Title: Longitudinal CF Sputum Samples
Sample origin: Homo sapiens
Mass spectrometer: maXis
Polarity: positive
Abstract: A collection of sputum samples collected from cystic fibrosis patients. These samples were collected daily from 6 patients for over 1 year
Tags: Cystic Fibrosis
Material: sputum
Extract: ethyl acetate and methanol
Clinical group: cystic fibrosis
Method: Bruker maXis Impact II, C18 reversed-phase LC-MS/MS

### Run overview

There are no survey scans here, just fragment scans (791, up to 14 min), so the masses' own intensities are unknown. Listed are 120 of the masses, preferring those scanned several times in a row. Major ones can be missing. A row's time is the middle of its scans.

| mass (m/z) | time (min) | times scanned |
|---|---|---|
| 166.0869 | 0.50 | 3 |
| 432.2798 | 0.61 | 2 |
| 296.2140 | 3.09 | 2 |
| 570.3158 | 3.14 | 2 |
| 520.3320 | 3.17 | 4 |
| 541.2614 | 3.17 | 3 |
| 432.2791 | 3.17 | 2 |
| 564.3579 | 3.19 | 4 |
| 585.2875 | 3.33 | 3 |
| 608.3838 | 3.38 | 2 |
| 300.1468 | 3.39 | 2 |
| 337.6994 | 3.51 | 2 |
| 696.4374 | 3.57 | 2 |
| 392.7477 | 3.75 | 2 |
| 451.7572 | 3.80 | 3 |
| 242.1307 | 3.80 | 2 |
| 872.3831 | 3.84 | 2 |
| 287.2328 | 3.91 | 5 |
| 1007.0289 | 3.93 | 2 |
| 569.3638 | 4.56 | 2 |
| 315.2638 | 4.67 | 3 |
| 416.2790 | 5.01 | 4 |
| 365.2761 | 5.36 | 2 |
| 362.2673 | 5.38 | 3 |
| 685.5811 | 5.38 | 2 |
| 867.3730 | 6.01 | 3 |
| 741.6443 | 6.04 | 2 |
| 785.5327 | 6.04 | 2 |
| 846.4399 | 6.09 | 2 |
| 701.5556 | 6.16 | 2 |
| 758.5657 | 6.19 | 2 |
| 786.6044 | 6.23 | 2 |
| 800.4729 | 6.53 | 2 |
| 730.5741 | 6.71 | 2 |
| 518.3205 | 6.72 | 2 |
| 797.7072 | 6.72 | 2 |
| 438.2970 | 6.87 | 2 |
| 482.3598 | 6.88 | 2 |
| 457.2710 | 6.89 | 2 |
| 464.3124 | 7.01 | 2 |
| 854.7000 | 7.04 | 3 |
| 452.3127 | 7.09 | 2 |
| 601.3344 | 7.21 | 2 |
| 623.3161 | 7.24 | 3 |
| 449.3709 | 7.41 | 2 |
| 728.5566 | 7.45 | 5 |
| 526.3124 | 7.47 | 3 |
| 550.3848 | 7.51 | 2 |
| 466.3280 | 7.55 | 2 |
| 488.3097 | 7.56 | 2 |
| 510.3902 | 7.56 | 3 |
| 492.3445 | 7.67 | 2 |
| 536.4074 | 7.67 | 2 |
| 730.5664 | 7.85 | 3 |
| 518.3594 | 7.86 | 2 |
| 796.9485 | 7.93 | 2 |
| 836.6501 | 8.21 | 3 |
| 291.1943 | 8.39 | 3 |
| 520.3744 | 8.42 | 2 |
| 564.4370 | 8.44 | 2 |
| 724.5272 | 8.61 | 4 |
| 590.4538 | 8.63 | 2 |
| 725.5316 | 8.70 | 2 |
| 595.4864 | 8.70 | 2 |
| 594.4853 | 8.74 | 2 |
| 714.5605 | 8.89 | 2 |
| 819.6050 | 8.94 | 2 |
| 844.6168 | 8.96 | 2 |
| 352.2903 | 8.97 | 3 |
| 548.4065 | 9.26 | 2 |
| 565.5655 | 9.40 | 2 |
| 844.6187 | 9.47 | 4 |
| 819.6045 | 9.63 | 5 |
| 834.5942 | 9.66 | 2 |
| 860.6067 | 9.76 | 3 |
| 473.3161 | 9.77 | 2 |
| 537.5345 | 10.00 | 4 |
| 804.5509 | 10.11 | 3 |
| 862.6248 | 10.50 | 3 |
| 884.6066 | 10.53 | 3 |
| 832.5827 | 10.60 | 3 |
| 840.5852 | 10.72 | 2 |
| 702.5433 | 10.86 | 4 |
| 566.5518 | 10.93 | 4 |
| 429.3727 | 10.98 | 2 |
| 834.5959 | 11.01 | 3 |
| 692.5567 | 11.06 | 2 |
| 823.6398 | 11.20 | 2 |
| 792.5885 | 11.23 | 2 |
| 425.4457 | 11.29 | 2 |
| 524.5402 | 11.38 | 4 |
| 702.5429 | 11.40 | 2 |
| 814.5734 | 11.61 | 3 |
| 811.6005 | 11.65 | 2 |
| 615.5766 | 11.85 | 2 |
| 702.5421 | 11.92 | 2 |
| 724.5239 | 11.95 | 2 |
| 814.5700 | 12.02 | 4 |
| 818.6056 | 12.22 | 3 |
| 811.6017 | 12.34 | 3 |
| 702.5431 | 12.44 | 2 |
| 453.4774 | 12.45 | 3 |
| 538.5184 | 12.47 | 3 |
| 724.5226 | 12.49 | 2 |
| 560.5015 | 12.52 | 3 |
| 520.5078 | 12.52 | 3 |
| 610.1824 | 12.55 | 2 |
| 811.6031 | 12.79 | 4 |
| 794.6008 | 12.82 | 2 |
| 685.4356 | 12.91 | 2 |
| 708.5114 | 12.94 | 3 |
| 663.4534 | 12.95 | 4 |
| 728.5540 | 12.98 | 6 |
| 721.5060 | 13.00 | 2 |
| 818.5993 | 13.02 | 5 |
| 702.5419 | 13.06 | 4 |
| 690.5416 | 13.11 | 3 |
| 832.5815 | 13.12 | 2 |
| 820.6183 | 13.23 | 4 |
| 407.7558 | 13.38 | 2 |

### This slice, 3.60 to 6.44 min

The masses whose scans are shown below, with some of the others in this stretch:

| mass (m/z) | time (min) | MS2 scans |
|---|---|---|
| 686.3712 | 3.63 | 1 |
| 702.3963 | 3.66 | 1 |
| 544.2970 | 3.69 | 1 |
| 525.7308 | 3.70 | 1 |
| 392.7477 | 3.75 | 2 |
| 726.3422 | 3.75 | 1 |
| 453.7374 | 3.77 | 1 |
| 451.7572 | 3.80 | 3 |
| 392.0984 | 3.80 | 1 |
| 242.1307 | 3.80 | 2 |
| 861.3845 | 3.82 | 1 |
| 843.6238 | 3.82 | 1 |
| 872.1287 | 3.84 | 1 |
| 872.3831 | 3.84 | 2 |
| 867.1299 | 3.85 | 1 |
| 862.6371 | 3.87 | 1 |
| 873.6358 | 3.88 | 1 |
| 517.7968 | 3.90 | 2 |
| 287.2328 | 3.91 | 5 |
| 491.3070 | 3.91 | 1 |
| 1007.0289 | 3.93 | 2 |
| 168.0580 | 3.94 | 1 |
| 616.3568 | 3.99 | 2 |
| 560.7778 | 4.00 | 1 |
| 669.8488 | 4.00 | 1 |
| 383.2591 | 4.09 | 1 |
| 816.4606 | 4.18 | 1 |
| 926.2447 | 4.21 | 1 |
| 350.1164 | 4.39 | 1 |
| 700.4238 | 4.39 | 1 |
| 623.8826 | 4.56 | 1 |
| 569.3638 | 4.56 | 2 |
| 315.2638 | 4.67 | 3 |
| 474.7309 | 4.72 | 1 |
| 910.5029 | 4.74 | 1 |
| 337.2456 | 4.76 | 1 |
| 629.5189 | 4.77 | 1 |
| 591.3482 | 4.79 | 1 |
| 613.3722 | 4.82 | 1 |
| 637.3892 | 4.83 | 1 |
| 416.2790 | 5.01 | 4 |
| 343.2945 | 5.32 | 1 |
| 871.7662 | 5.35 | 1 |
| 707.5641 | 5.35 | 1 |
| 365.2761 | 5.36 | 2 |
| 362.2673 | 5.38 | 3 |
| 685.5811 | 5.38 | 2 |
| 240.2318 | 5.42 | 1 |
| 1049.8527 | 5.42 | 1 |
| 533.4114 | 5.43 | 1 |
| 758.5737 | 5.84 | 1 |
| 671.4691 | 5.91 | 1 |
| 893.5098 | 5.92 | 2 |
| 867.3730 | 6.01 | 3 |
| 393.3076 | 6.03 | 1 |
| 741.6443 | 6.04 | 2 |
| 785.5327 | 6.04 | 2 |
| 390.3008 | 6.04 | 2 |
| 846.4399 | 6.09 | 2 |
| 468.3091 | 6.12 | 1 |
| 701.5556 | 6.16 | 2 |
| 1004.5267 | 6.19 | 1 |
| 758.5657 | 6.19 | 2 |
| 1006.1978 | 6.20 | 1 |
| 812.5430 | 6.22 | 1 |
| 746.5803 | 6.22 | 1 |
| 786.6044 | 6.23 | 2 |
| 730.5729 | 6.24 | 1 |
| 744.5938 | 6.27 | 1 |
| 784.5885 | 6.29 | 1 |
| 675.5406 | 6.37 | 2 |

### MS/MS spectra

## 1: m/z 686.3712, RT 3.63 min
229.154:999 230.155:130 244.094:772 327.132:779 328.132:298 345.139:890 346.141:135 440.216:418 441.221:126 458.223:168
C30H52N7O11+; most likely C30H51N7O11 as [M+H]+. No structure assigned.
Assigned peaks:
458.223: C14H32N7O10+
327.132: C13H19N4O6+
244.094: C9H14N3O5+

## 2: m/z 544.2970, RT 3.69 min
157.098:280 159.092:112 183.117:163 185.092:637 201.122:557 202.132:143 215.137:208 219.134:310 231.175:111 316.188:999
Tentative composition C24H42N5O9+.
Assigned peaks:
316.188: C14H26N3O5+
231.175: C16H23O+
185.092: C8H13N2O3+
183.117: C14H15+
159.092: C10H11N2+
157.098: C7H13N2O2+

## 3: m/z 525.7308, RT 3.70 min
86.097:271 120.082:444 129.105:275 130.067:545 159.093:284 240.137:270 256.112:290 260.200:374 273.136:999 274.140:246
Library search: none. No confident formula. By mass alone: 159.093 C10H11N2+, 120.082 C8H10N+, 86.097 C5H12N+. Commonly read as 159.093 (tryptophan immonium), 120.082 (phenylalanine immonium), 86.097 (leucine or isoleucine immonium), though other structures fit.

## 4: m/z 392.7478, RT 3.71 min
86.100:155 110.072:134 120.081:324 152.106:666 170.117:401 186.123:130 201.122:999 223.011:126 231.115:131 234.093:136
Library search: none. No confident formula. By mass alone: 120.081 C8H10N+. Commonly read as 120.081 (phenylalanine immonium), though other structures fit.

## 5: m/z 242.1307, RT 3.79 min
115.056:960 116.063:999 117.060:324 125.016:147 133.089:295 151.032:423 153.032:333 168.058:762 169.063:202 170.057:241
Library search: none. No confident formula.

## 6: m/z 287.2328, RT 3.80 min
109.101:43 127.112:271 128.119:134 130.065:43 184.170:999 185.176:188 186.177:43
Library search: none. Candidate ion formulas, none certain: C15H31N2O3+, score 0.40.

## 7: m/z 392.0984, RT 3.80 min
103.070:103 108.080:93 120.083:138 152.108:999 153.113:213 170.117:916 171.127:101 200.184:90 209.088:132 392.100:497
Tentative composition C19H22NO4S2+.

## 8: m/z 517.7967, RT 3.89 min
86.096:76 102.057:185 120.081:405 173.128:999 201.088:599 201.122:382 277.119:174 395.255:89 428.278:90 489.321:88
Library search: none. No confident formula. By mass alone: 120.081 C8H10N+, 86.096 C5H12N+. Commonly read as 120.081 (phenylalanine immonium), though other structures fit.

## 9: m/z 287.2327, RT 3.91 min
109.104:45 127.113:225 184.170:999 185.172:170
Likely carboxymethyl-dimethyl-[3-(octanoylamino)propyl]azanium, CCCCCCCC(=O)NCCC[N+](C)(C)CC(=O)[O-] (C15H30N2O3, [M+H]+).
Chance of each structure for C15H30N2O3 [M+H]+:
carboxymethyl-dimethyl-[3-(octanoylamino)propyl]azanium, CCCCCCCC(=O)NCCC[N+](C)(C)CC(=O)[O-], p=82%
other, p=18%
Assigned peaks:
184.170: C11H22NO+
127.113: C8H15O+

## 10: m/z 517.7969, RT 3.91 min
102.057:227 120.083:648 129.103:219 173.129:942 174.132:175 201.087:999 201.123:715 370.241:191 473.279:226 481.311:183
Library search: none. No confident formula.

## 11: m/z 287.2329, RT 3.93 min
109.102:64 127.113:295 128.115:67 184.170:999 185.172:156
Likely carboxymethyl-dimethyl-[3-(octanoylamino)propyl]azanium, CCCCCCCC(=O)NCCC[N+](C)(C)CC(=O)[O-] (C15H30N2O3, [M+H]+).
Chance of each structure for C15H30N2O3 [M+H]+:
carboxymethyl-dimethyl-[3-(octanoylamino)propyl]azanium, CCCCCCCC(=O)NCCC[N+](C)(C)CC(=O)[O-], p=82%
other, p=18%
Assigned peaks:
184.170: C11H22NO+
127.113: C8H15O+
109.102: C8H13+

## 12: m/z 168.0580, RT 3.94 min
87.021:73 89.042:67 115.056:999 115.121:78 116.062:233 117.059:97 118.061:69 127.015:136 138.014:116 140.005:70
Tentative composition C9H11ClN+. A better scan would help confirm this. Some main peaks are unassigned, so the spectrum may be mixed.

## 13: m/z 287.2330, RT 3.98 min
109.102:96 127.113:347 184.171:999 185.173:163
Likely carboxymethyl-dimethyl-[3-(octanoylamino)propyl]azanium, CCCCCCCC(=O)NCCC[N+](C)(C)CC(=O)[O-] (C15H30N2O3, [M+H]+).
Chance of each structure for C15H30N2O3 [M+H]+:
carboxymethyl-dimethyl-[3-(octanoylamino)propyl]azanium, CCCCCCCC(=O)NCCC[N+](C)(C)CC(=O)[O-], p=82%
other, p=18%
Assigned peaks:
184.171: C11H22NO+
127.113: C8H15O+
109.102: C8H13+

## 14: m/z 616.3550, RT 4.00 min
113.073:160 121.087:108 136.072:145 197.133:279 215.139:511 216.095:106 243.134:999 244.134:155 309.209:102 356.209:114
C28H50N5O10+; most likely C28H49N5O10 as [M+H]+. No structure assigned. A better scan would help confirm this.
Assigned peaks:
356.209: C18H30NO6+
309.209: C19H25N4+
244.134: C15H18NO2+
243.134: C11H19N2O4+
215.139: C10H19N2O3+
197.133: C15H17+
136.072: C3H10N3O3+
121.087: C5H13O3+

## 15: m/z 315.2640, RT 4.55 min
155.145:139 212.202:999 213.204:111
Tentatively 2-[3-(decanoylamino)propyl-dimethylazaniumyl]acetate, CCCCCCCCCC(=O)NCCC[N+](C)(C)CC(=O)[O-] (C17H34N2O3, [M+H]+). A better scan would help confirm this.
Chance of each structure for C17H34N2O3 [M+H]+:
2-[3-(decanoylamino)propyl-dimethylazaniumyl]acetate, CCCCCCCCCC(=O)NCCC[N+](C)(C)CC(=O)[O-], p=56%
other, p=44%
Assigned peaks:
212.202: C13H26NO+

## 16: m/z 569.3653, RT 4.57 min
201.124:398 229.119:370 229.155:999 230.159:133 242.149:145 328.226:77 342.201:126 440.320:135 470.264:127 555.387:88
Tentative composition C27H49N6O7+. A better scan would help confirm this.
Assigned peaks:
470.264: C21H36N5O7+ (loss of C6H13N)
342.201: C11H28N5O7+
242.149: C9H18N6O2+•
229.155: C11H21N2O3+
229.119: C10H17N2O4+
201.124: C9H17N2O3+

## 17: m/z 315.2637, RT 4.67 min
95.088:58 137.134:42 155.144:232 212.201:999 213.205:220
Tentatively 2-[3-(decanoylamino)propyl-dimethylazaniumyl]acetate, CCCCCCCCCC(=O)NCCC[N+](C)(C)CC(=O)[O-] (C17H34N2O3, [M+H]+).
Chance of each structure for C17H34N2O3 [M+H]+:
2-[3-(decanoylamino)propyl-dimethylazaniumyl]acetate, CCCCCCCCCC(=O)NCCC[N+](C)(C)CC(=O)[O-], p=53%
other, p=47%
Assigned peaks:
212.201: C13H26NO+
155.144: C10H19O+
137.134: C10H17+

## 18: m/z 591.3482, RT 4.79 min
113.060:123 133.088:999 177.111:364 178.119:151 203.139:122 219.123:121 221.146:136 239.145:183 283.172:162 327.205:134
Tentative composition C29H47N6O7+. Another ion of the same compound would help confirm this.

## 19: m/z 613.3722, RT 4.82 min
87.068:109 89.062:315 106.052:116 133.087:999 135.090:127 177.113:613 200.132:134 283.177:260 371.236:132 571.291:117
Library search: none. No confident formula. By mass alone: 133.087 C6H13O3+. Commonly read as 133.087 (polyethylene glycol unit), though other structures fit.

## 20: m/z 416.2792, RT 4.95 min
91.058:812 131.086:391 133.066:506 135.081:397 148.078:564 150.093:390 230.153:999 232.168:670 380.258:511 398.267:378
[M+H]+ of C25H37NO4: Salmeterol, OCc1cc(C(O)CNCCCCCCOCCCCc2ccccc2)ccc1O, or an isomer much like it.

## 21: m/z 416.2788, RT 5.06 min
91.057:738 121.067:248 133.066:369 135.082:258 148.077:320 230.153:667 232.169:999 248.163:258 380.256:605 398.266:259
Level 2: Salmeterol | C25H37NO4 | [M+H]+ | OCc1cc(C(O)CNCCCCCCOCCCCc2ccccc2)ccc1O. Compound class: Benzenoids / Benzene and substituted derivatives.
Assigned peaks:
232.169: C15H22NO+
148.077: C9H10NO+
135.082: C9H11O+
133.066: C9H9O+

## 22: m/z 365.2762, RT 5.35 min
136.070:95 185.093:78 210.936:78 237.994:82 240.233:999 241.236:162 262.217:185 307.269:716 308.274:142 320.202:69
Likely Lauramidopropyl betaine, CCCCCCCCCCCC(=O)NCCC[N+](C)(C)CC(=O)[O-] or a close isomer (C19H38N2O3, [M+Na]+). Another ion of the same compound would help confirm this.
Assigned peaks:
262.217: C17H28NO+
240.233: C15H30NO+

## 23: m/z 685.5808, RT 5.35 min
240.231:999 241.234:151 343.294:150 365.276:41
Elutes with scan 22, and the two masses fit one molecule, C19H38N2O3, as [M+Na]+ there and [2M+H]+ here. That would make the ion C38H77N4O6+.
Assigned peaks:
365.276: C16H37N4O5+

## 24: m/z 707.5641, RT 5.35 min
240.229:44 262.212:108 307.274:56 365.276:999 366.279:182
Comes out with scan 22, and together they fit one molecule, C19H38N2O3, as [M+Na]+ there and [2M+Na]+ here. So this ion is probably C38H76N4NaO6+.
Assigned peaks:
365.276: C16H37N4O5+
307.274: C17H36N2NaO+

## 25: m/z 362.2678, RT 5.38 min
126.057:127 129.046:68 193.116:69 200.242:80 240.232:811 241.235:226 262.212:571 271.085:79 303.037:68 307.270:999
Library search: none. No confident formula. By mass alone: 129.046 C8H5N2+.

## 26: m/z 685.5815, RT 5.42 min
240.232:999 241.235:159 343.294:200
Appears at about the same time as scan 22, and together they fit one molecule, C19H38N2O3, as [M+Na]+ there and [2M+H]+ here. So this ion is probably C38H77N4O6+.

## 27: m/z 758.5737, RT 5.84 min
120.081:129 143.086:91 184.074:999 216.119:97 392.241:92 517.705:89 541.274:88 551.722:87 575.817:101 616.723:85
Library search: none. No confident formula. By mass alone: 143.086 C11H11+, 120.081 C8H10N+.

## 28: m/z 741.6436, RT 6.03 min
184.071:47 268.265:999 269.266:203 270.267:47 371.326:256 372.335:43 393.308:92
Tentative composition C42H85N4O6+.
Assigned peaks:
393.308: C18H41N4O5+
371.326: C21H43N2O3+
268.265: C17H34NO+

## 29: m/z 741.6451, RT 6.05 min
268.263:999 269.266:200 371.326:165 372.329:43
Tentative composition C42H85N4O6+.

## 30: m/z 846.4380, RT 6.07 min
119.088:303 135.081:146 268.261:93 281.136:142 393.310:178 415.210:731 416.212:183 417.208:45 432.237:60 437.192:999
Tentative composition C48H64NO12+. Another ion of the same compound would help confirm this.

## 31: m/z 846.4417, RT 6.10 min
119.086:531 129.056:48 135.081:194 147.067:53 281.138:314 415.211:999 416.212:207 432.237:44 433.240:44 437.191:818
C48H64NO12+; most likely C24H30O6 as [2M+NH4]+. No structure assigned. Another ion of the same compound would help confirm this.
Assigned peaks:
437.191: C33H25O+
433.240: C28H33O4+
281.138: C15H21O5+
135.081: C9H11O+
129.056: C6H9O3+
119.086: C9H11+

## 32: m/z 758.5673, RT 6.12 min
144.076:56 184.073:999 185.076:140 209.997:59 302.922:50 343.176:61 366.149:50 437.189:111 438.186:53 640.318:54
PC 34:2, C42H80NO8P, [M+H]+; phosphatidylcholine by its class-specific fragments.
Assigned peaks:
209.997: C8H5NO4P+

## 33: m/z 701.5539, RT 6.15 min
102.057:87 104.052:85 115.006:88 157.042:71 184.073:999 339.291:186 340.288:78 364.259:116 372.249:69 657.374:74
Level 3: SM 34:2;O2 | C39H77N2O6P | [M+H]+.
Assigned peaks:
339.291: C21H39O3+

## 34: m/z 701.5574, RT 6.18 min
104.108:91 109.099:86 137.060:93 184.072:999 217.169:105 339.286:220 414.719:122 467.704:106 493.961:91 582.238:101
Tentative composition C39H78N2O6P+.

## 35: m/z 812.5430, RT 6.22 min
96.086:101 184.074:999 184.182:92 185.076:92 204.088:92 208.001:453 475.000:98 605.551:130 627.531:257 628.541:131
Probably PS 38:4, C44H78NO10P, as [M+H]+.
Assigned peaks:
605.551: C39H73O4+
208.001: C5H7NO6P+
204.088: C8H14NO5+

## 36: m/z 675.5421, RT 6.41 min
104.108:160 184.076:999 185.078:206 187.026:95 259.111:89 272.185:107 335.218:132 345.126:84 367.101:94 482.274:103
Probably SM 32:1;O2, C37H75N2O6P, as [M+H]+.
Assigned peaks:
259.111: C12H20O4P+
104.108: C5H14NO+

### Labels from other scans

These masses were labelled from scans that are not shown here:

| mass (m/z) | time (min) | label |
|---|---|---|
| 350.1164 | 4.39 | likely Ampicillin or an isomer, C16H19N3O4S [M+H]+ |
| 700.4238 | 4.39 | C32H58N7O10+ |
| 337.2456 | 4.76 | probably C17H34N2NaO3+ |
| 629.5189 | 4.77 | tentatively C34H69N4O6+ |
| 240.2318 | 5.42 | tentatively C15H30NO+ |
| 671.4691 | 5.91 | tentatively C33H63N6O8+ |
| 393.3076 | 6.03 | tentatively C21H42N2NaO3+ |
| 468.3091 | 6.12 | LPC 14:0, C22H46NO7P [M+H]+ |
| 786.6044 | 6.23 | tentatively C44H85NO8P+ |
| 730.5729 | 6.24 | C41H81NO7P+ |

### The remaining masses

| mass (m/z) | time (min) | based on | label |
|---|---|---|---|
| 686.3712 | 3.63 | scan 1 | probably C30H51N7O11 [M+H]+ |
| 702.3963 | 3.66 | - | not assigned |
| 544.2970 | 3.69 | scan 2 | tentatively C24H42N5O9+ |
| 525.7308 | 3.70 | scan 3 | not assigned |
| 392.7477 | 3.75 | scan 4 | not assigned |
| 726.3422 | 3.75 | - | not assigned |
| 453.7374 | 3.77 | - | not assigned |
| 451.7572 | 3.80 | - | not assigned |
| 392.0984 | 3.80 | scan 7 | tentatively C19H22NO4S2+ |
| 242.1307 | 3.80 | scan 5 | not assigned |
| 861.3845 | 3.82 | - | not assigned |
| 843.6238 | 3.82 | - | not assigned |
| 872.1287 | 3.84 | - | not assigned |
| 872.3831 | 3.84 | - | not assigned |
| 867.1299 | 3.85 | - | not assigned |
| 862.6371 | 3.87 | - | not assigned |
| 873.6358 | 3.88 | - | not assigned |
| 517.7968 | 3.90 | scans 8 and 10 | not assigned |
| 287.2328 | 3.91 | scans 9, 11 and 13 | likely carboxymethyl-dimethyl-[3-(octanoylamino)propyl]azanium, C15H30N2O3 [M+H]+, usually a lab contaminant |
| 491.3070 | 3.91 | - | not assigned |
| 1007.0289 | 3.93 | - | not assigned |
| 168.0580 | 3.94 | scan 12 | tentatively C9H11ClN+ (the spectrum may be mixed) |
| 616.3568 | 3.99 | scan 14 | probably C28H49N5O10 [M+H]+ |
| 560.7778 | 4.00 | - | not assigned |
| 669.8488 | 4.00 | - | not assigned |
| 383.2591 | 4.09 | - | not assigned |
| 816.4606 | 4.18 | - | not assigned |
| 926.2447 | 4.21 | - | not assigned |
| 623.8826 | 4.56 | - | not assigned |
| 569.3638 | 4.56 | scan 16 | tentatively C27H49N6O7+ |
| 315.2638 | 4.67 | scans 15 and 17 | tentatively 2-[3-(decanoylamino)propyl-dimethylazaniumyl]acetate, C17H34N2O3 [M+H]+, usually a lab contaminant |
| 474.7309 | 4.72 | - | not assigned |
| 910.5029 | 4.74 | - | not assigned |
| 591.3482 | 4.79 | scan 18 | tentatively C29H47N6O7+ |
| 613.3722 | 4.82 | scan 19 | not assigned |
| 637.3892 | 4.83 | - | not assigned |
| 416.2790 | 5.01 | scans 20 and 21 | likely Salmeterol or an isomer, C25H37NO4 [M+H]+ |
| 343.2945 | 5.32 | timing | probably [M+H]+ of the molecule that gives 365.2761 (likely Lauramidopropyl betaine or an isomer), usually a lab contaminant |
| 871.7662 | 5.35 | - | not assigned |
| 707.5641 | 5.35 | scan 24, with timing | probably [2M+Na]+ of the molecule that gives 365.2761 (likely Lauramidopropyl betaine or an isomer), usually a lab contaminant |
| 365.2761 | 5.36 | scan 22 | likely Lauramidopropyl betaine or an isomer, C19H38N2O3 [M+Na]+, usually a lab contaminant |
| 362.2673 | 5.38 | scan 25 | not assigned |
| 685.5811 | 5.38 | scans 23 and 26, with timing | probably [2M+H]+ of the molecule that gives 365.2761 (likely Lauramidopropyl betaine or an isomer), usually a lab contaminant |
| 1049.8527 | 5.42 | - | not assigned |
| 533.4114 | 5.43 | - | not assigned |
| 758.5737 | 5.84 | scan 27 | not assigned |
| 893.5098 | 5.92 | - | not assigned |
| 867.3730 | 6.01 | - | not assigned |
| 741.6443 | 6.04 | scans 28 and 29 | tentatively C42H85N4O6+ |
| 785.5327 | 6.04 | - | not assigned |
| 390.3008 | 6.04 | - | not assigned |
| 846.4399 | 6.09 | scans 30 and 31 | probably C24H30O6 [2M+NH4]+ |
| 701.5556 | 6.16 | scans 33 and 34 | SM 34:2;O2, C39H77N2O6P [M+H]+ |
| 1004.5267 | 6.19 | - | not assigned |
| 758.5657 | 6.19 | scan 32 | PC 34:2, C42H80NO8P [M+H]+ |
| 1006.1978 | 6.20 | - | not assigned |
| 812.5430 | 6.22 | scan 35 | likely PS 38:4, C44H78NO10P [M+H]+ |
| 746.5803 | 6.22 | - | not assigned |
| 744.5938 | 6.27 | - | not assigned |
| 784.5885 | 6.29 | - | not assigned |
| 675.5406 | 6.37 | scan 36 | likely SM 32:1;O2, C37H75N2O6P [M+H]+ |

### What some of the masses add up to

- At 5.36 min, 4 masses probably come from one molecule, likely Lauramidopropyl betaine or an isomer (C19H38N2O3), usually a lab contaminant: 365.2761 [M+Na]+, 343.2945 [M+H]+, 685.5811 [2M+H]+ and 707.5641 [2M+Na]+.